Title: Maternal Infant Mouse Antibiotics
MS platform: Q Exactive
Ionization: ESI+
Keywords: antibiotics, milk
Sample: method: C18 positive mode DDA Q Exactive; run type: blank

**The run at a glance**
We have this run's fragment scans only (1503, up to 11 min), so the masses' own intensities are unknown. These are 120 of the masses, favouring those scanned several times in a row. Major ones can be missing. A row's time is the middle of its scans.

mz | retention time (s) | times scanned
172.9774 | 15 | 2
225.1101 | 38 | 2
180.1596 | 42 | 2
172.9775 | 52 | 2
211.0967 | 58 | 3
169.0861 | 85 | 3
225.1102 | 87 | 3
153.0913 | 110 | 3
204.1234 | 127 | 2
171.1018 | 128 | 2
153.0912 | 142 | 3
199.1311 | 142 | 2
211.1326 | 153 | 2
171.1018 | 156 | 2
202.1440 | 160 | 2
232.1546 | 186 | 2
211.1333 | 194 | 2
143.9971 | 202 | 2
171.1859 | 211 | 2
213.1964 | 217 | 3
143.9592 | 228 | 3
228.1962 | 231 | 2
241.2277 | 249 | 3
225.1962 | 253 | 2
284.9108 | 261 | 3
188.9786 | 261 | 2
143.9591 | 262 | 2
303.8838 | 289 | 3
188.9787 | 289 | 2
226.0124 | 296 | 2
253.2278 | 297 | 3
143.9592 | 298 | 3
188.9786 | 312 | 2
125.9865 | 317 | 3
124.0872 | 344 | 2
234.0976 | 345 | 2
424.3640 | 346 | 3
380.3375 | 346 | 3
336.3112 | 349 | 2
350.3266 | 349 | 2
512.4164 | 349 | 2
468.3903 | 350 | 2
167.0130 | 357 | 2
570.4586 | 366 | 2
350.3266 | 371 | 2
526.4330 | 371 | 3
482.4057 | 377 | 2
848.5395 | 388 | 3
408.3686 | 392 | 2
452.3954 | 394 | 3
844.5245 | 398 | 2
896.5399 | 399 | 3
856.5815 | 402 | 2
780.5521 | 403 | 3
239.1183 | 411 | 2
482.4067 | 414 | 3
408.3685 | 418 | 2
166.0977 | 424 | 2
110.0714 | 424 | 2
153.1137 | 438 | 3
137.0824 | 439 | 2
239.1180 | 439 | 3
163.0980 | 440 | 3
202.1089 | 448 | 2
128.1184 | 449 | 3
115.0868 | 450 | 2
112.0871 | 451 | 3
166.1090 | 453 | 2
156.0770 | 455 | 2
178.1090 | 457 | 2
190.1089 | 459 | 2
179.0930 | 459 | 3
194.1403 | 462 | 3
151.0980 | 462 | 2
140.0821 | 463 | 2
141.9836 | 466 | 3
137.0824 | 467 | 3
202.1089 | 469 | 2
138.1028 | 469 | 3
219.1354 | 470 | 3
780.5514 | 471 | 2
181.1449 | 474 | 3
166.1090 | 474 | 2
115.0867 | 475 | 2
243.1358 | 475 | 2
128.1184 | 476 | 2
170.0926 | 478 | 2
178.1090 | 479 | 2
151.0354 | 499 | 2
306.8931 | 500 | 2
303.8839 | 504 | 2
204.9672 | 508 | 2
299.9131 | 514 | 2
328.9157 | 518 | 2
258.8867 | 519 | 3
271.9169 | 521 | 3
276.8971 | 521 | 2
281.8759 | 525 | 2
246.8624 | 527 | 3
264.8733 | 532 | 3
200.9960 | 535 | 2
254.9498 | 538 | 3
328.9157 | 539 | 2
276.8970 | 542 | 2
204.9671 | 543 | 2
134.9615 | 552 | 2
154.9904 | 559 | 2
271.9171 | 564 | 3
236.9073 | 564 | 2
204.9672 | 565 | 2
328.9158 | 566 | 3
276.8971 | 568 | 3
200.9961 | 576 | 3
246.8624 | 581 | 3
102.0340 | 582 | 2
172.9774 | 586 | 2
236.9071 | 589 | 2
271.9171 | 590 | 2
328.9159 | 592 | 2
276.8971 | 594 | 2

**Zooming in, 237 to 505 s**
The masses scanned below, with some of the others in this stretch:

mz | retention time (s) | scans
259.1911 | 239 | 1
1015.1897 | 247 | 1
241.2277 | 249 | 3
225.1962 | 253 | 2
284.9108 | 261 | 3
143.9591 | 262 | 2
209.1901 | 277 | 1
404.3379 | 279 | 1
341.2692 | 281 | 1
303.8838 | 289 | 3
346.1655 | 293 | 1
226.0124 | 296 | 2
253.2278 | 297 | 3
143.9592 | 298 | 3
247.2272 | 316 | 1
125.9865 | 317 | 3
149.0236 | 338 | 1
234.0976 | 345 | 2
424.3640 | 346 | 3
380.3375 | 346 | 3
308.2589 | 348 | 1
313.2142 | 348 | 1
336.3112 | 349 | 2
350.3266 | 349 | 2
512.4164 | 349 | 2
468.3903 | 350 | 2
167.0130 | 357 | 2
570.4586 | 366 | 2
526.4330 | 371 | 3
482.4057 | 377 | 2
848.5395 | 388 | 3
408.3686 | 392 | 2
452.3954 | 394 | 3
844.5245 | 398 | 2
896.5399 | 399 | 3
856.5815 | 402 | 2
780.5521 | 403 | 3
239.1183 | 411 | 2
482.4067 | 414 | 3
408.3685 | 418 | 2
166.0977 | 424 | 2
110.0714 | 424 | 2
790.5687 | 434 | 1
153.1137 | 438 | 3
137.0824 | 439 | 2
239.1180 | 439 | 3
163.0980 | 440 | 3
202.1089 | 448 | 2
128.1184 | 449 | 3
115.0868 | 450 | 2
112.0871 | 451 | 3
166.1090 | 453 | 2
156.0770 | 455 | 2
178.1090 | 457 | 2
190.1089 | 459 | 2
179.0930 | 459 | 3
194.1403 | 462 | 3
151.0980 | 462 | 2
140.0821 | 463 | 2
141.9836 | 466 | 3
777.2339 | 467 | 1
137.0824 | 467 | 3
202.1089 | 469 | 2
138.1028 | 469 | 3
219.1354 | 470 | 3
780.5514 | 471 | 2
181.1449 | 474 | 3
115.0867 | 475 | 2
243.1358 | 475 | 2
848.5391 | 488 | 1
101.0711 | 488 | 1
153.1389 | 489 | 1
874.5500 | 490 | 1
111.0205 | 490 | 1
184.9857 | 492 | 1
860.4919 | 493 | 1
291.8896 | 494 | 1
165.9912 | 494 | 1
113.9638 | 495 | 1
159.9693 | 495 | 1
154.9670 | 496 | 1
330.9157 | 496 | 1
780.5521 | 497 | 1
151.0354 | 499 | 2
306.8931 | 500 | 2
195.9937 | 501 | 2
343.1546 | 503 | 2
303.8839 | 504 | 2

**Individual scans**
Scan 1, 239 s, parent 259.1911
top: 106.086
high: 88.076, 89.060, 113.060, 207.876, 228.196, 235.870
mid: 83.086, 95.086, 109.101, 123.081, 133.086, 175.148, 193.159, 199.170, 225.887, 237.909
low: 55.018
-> Tentative composition C14H27O4+. Some main peaks are unassigned, so the spectrum may be mixed.

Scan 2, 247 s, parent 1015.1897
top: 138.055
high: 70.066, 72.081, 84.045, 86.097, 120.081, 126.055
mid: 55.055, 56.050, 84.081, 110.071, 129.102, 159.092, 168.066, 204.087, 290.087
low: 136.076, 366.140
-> Low-mass fragments fit 168.066 C8H10NO3+, 159.092 C10H11N2+, 138.055 C7H8NO2+, 136.076 C8H10NO+, 129.102 C6H13N2O+, 126.055 C6H8NO2+, 120.081 C8H10N+, 110.071 C5H8N3+, 86.097 C5H12N+, 84.081 C5H10N+, 84.045 C4H6NO+, 72.081 C4H10N+, 70.066 C4H8N+, 56.050 C3H6N+, 55.055 C4H7+. Commonly read as 120.081 (phenylalanine immonium), 86.097 (leucine or isoleucine immonium), 84.081 (lysine or pipecolate immonium), though other structures fit.

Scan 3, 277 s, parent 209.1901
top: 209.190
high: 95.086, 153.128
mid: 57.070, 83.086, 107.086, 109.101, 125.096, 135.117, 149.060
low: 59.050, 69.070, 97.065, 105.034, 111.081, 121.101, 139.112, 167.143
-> The ion is C14H25O+. (p = 1.00).
Annotated peaks:
- 209.190: C14H25O+ precursor
- 167.143: C11H19O+ (C3H6 lost)
- 153.128: C10H17O+ (C4H8 lost)
- 139.112: C9H15O+ (C5H10 lost)
- 135.117: C10H15+ (C4H10O lost)
- 125.096: C8H13O+ (C6H12 lost)
- 121.101: C9H13+ (C5H12O lost)
- 111.081: C7H11O+ (C7H14 lost)
- 109.101: C8H13+
- 107.086: C8H11+
- 97.065: C6H9O+
- 95.086: C7H11+
- 83.086: C6H11+
- 69.070: C5H9+
- 59.050: C3H7O+
- 57.070: C4H9+

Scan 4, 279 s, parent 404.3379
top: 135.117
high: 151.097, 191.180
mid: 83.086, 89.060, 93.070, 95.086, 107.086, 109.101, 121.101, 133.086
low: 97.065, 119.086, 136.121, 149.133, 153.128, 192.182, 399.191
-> Formula candidates: C22H46NO5+, score 0.76. Top candidate: [M+NH4]+ of C22H42O5. Assuming C22H46NO5+: assigned ions: 191.180 C14H23+, 153.128 C10H17O+, 151.097 C6H15O4+, 149.133 C11H17+, 135.117 C10H15+, 121.101 C9H13+, 119.086 C9H11+, 109.101 C8H13+, 107.086 C8H11+, 97.065 C6H9O+, 95.086 C7H11+, 93.070 C7H9+, 83.086 C6H11+.

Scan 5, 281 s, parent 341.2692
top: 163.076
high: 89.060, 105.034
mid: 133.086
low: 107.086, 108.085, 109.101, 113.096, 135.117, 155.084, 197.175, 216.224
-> Tentative composition C20H37O4+. Another ion of the same compound would help confirm this. (p = 0.85).
Annotated peaks:
- 163.076: C10H11O2+
- 135.117: C10H15+
- 105.034: C7H5O+

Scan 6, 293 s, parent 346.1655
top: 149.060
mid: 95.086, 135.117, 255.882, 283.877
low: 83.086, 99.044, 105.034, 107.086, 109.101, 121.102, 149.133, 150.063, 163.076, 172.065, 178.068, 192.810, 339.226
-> The ion is C19H24NO5+. (p = 0.95).
Annotated peaks:
- 163.076: C10H11O2+
- 149.133: C11H17+
- 149.060: C9H9O2+
- 135.117: C10H15+
- 121.102: C9H13+
- 109.101: C8H13+
- 107.086: C8H11+
- 105.034: C7H5O+
- 99.044: C5H7O2+
- 95.086: C7H11+
- 83.086: C6H11+

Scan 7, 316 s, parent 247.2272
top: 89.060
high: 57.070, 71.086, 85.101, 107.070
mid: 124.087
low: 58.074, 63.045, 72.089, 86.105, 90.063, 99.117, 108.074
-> The ion is C14H31O3+. (p = 1.00). Class: Organooxygen compounds.
Annotated peaks:
- 107.070: C4H11O3+
- 85.101: C6H13+
- 71.086: C5H11+
- 57.070: C4H9+

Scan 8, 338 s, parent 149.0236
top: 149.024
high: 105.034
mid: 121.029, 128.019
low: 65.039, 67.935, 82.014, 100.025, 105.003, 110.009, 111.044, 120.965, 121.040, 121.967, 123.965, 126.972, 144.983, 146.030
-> The ion is C8H5O3+. (p = 1.00).
Annotated peaks:
- 149.024: C8H5O3+ precursor
- 121.029: C7H5O2+ (CO lost)
- 105.034: C7H5O+ (CO2 lost)
- 65.039: C5H5+ (C3O3 lost)

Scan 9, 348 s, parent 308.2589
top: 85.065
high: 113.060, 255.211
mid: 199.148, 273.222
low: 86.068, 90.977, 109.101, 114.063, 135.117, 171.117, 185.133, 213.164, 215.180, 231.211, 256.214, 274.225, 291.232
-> Likely formula C19H30O2 ([M+NH4]+, ion C19H34NO2+). (p = 0.95).
Annotated peaks:
- 291.232: C19H31O2+ (NH3 lost)
- 273.222: C19H29O+ (H2O + NH3 lost)
- 255.211: C19H27+ (2 H2O + NH3 lost)
- 231.211: C17H27+ (C2H7NO2 lost)
- 215.180: C16H23+
- 113.060: C6H9O2+
- 85.065: C5H9O+
Possible structures for C19H30O2 [M+NH4]+ (probability):
- Androsterone, CC12CCC3C(CCC4CC(O)CCC43C)C1CCC2=O: 0.11
- 3-Hydroxyandrostan-16-one, CC12CCC3C(CCC4CC(O)CCC43C)C1CC(=O)C2: 0.11
- none of these: 0.78

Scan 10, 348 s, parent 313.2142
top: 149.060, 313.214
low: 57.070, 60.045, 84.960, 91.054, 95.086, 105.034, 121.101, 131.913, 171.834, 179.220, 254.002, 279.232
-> Appears at about the same time as scan 9, and together they fit one molecule, C19H30O2, as [M+NH4]+ there and [M+Na]+ here. So this ion is probably C19H30NaO2+.
Annotated peaks:
- 313.214: C19H30NaO2+ precursor
- 149.060: C9H9O2+
- 105.034: C7H5O+
- 91.054: C7H7+

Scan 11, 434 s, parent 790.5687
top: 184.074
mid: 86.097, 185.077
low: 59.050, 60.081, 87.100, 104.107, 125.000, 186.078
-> Tentative composition C44H82NNaO7P+. (p = 0.56). Class: Glycerophospholipids.
Annotated peaks:
- 86.097: C5H12N+

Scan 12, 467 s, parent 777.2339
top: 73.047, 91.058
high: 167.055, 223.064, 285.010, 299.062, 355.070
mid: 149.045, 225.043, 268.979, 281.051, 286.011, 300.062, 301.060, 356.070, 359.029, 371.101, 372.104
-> Low-mass fragments fit 149.045 C5H9O5+.

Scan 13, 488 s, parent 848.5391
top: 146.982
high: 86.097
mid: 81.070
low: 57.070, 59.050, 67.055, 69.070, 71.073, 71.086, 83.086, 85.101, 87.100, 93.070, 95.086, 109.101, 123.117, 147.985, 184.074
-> Low-mass fragments fit 95.086 C7H11+, 86.097 C5H12N+, 81.070 C6H9+, 67.055 C5H7+.

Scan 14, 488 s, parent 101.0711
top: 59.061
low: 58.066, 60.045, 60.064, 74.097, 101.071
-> Likely formula C4H8N2O ([M+H]+, ion C4H9N2O+). (p = 0.82). Class: Carboxylic acids and derivatives.
Annotated peaks:
- 101.071: C4H9N2O+ precursor
- 60.045: C2H6NO+ (C2H3N lost)
- 59.061: C2H7N2+ (C2H2O lost)
- 58.066: C3H8N+ (HNCO lost)
Possible structures for C4H8N2O [M+H]+ (probability):
- N-(1-aminoethylidene)acetamide, CC(=O)N=C(C)N: 0.15
- N-(methyliminomethyl)acetamide, CN=CNC(C)=O: 0.05
- none of these: 0.80

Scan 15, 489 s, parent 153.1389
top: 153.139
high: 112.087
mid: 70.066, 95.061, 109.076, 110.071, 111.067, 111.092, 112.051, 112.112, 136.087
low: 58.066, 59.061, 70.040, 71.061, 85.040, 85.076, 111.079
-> The ion is C9H17N2+.

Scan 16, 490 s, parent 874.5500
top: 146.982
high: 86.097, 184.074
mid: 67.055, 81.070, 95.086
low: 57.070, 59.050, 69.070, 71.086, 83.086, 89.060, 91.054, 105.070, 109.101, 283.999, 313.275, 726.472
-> Low-mass fragments fit 109.101 C8H13+, 95.086 C7H11+, 91.054 C7H7+, 89.060 C4H9O2+, 86.097 C5H12N+, 81.070 C6H9+, 71.086 C5H11+, 69.070 C5H9+, 67.055 C5H7+, 57.070 C4H9+.

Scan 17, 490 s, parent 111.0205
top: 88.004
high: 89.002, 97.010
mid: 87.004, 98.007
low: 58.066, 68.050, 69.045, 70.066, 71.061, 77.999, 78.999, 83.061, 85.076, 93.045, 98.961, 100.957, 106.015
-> Not annotated.

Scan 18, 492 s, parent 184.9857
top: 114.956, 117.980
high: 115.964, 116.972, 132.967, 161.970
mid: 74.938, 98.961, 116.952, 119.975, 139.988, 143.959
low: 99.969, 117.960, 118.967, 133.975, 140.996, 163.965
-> Reads as inorganic or metal-containing ion. (p = 0.80)

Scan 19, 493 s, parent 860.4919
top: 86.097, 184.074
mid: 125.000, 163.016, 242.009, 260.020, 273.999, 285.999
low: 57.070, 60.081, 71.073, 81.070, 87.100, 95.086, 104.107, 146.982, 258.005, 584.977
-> Low-mass fragments fit 104.107 C5H14NO+, 95.086 C7H11+, 86.097 C5H12N+, 81.070 C6H9+, 60.081 C3H10N+, 57.070 C4H9+.

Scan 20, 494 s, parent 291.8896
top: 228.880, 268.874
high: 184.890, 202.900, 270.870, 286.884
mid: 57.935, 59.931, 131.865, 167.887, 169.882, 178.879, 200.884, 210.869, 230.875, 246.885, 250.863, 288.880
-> Reads as inorganic or metal-containing ion. (p = 0.80)

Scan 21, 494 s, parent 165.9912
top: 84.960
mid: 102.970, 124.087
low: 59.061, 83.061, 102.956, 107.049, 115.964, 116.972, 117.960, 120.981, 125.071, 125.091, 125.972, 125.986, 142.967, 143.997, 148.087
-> Reads as inorganic or metal-containing ion. A better scan would help confirm this. (p = 0.78)

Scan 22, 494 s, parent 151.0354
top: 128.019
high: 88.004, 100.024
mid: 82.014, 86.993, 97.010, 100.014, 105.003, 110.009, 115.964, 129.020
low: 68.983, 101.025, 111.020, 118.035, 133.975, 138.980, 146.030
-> Reads as magnesium adduct ion (MgC5H7N2O2+). A better scan would help confirm this. (p = 0.77)

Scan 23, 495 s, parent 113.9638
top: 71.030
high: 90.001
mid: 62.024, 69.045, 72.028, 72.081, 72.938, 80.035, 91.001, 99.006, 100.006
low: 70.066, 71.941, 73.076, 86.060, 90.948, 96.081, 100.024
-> Unassigned.

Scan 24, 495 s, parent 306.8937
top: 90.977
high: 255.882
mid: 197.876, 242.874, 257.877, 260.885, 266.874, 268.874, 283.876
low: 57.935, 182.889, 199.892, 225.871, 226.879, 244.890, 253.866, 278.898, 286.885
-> Reads as inorganic or metal-containing ion. (p = 0.80)

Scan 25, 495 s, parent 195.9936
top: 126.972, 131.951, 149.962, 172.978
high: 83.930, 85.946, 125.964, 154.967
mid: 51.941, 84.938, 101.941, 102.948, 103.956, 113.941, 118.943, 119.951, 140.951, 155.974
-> Reads as inorganic or metal-containing ion. (p = 0.80)

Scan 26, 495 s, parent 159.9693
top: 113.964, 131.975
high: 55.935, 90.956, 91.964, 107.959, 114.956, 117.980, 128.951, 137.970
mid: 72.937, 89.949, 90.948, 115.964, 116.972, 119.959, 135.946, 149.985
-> Reads as inorganic or metal-containing ion. (p = 0.80)

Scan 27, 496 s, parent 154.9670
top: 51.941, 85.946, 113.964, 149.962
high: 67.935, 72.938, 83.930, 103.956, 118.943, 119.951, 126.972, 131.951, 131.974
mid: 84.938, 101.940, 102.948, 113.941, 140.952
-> Reads as inorganic or metal-containing ion. (p = 0.80)

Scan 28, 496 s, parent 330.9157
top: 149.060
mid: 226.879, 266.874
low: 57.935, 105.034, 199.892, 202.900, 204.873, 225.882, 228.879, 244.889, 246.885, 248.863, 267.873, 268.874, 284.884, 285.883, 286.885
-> Reads as inorganic or metal-containing ion. (p = 0.80)

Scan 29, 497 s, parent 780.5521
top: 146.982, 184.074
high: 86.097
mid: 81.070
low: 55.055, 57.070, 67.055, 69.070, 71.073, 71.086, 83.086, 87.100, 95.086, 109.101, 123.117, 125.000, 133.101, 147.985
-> Tentative composition C44H79NO8P+. (p = 0.69). Class: Glycerophospholipids.
Annotated peaks:
- 184.074: C5H15NO4P+
- 125.000: C2H6O4P+
- 95.086: C7H11+
- 86.097: C5H12N+
- 81.070: C6H9+
- 71.086: C5H11+
- 67.055: C5H7+
- 57.070: C4H9+

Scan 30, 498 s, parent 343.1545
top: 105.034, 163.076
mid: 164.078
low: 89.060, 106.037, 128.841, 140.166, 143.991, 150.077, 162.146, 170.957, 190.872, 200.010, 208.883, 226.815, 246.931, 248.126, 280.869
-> Tentatively Di(propylene glycol) dibenzoate, CC(COCC(C)OC(=O)c1ccccc1)OC(=O)c1ccccc1 (C20H22O5, [M+H]+). (p = 0.52). Class: Benzene and substituted derivatives. A better scan would help confirm this.
Annotated peaks:
- 163.076: C10H11O2+
- 105.034: C7H5O+
Possible structures for C20H22O5 [M+H]+ (probability):
- Di(propylene glycol) dibenzoate, CC(COCC(C)OC(=O)c1ccccc1)OC(=O)c1ccccc1: 0.52
- 2-(2-benzoyloxypropoxy)propyl benzoate, CC(COC(=O)c1ccccc1)OCC(C)OC(=O)c1ccccc1: 0.13
- 2-(1-benzoyloxypropan-2-yloxy)propyl benzoate, CC(COC(=O)c1ccccc1)OC(C)COC(=O)c1ccccc1: 0.04
- 3-(3-benzoyloxypropoxy)propyl benzoate, O=C(OCCCOCCCOC(=O)c1ccccc1)c1ccccc1: 0.04
- 1-(1-benzoyloxypropoxy)propyl benzoate, CCC(OC(=O)c1ccccc1)OC(CC)OC(=O)c1ccccc1: 0.04
- none of these: 0.23

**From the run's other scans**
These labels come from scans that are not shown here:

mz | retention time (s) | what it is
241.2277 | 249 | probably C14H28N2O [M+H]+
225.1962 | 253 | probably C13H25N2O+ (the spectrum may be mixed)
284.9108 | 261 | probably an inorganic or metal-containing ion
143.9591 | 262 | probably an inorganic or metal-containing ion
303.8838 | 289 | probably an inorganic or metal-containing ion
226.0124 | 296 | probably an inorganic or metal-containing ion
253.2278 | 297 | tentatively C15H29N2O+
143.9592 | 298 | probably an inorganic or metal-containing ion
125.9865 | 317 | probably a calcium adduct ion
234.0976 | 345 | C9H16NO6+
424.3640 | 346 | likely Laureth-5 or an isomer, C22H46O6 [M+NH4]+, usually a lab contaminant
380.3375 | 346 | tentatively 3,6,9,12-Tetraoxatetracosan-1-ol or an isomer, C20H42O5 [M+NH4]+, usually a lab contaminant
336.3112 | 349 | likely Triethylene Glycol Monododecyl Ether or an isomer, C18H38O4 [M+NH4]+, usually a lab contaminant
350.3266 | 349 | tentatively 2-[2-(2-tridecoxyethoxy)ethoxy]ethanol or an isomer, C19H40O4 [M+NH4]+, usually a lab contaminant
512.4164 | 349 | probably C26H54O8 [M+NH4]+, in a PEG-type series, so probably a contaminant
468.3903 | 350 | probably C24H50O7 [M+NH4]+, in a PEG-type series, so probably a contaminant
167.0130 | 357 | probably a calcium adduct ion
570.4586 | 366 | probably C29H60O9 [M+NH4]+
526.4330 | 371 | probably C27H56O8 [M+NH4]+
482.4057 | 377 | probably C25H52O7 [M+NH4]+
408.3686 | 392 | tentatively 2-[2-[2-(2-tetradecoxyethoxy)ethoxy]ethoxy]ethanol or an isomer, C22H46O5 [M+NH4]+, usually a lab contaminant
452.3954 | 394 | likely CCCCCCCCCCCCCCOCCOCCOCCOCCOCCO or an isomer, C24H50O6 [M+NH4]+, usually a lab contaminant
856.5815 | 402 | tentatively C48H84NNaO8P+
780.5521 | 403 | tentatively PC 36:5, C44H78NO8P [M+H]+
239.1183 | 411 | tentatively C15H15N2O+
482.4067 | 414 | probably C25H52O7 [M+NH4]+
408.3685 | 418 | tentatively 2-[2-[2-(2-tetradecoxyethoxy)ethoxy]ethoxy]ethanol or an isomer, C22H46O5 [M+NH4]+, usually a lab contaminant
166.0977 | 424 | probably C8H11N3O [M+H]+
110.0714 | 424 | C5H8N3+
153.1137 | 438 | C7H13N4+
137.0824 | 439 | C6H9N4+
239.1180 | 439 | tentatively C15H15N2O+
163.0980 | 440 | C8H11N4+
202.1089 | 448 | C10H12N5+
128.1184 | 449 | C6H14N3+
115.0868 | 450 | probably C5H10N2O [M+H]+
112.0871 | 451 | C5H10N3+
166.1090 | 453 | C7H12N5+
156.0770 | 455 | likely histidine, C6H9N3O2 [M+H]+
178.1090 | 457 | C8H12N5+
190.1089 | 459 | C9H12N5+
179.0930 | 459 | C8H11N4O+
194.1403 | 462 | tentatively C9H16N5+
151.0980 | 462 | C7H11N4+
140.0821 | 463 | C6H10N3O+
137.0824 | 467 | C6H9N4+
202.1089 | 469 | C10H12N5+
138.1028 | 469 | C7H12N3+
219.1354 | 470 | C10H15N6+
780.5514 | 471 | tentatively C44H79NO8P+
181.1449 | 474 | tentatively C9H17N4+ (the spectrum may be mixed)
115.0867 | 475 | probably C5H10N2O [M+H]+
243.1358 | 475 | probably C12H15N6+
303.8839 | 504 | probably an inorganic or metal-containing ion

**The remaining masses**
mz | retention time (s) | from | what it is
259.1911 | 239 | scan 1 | tentatively C14H27O4+ (the spectrum may be mixed)
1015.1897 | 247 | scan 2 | unknown
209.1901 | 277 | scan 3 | C14H25O+
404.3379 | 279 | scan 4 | unknown
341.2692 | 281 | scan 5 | tentatively C20H37O4+
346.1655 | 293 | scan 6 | C19H24NO5+
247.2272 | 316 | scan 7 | C14H31O3+
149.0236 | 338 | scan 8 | C8H5O3+
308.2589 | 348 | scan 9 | probably C19H30O2 [M+NH4]+
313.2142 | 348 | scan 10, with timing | probably [M+Na]+ of the molecule that gives 308.2589 (C19H30O2)
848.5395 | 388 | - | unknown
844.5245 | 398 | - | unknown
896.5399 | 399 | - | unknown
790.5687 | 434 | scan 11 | tentatively C44H82NNaO7P+
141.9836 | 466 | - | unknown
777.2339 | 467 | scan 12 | unknown
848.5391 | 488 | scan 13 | unknown
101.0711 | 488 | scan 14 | probably C4H8N2O [M+H]+
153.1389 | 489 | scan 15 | probably C9H17N2+
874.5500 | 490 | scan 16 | unknown
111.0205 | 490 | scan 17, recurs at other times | unknown (perhaps background, or a peak's tail)
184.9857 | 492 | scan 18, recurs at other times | probably an inorganic or metal-containing ion (perhaps background, or a peak's tail)
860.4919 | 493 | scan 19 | unknown
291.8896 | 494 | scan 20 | probably an inorganic or metal-containing ion
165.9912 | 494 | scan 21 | probably an inorganic or metal-containing ion
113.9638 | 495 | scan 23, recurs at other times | unknown (perhaps background, or a peak's tail)
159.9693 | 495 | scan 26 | probably an inorganic or metal-containing ion
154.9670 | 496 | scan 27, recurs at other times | probably an inorganic or metal-containing ion (perhaps background, or a peak's tail)
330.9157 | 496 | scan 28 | probably an inorganic or metal-containing ion
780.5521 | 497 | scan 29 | tentatively C44H79NO8P+
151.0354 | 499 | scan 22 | probably a magnesium adduct ion
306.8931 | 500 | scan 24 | probably an inorganic or metal-containing ion
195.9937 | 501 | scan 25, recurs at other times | probably an inorganic or metal-containing ion (perhaps background, or a peak's tail)
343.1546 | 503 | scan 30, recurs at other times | tentatively Di(propylene glycol) dibenzoate, C20H22O5 [M+H]+, usually a lab contaminant (perhaps background, or a peak's tail)

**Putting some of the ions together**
- At 348 s, 2 masses probably come from one molecule, C19H30O2: 308.2589 [M+NH4]+ and 313.2142 [M+Na]+.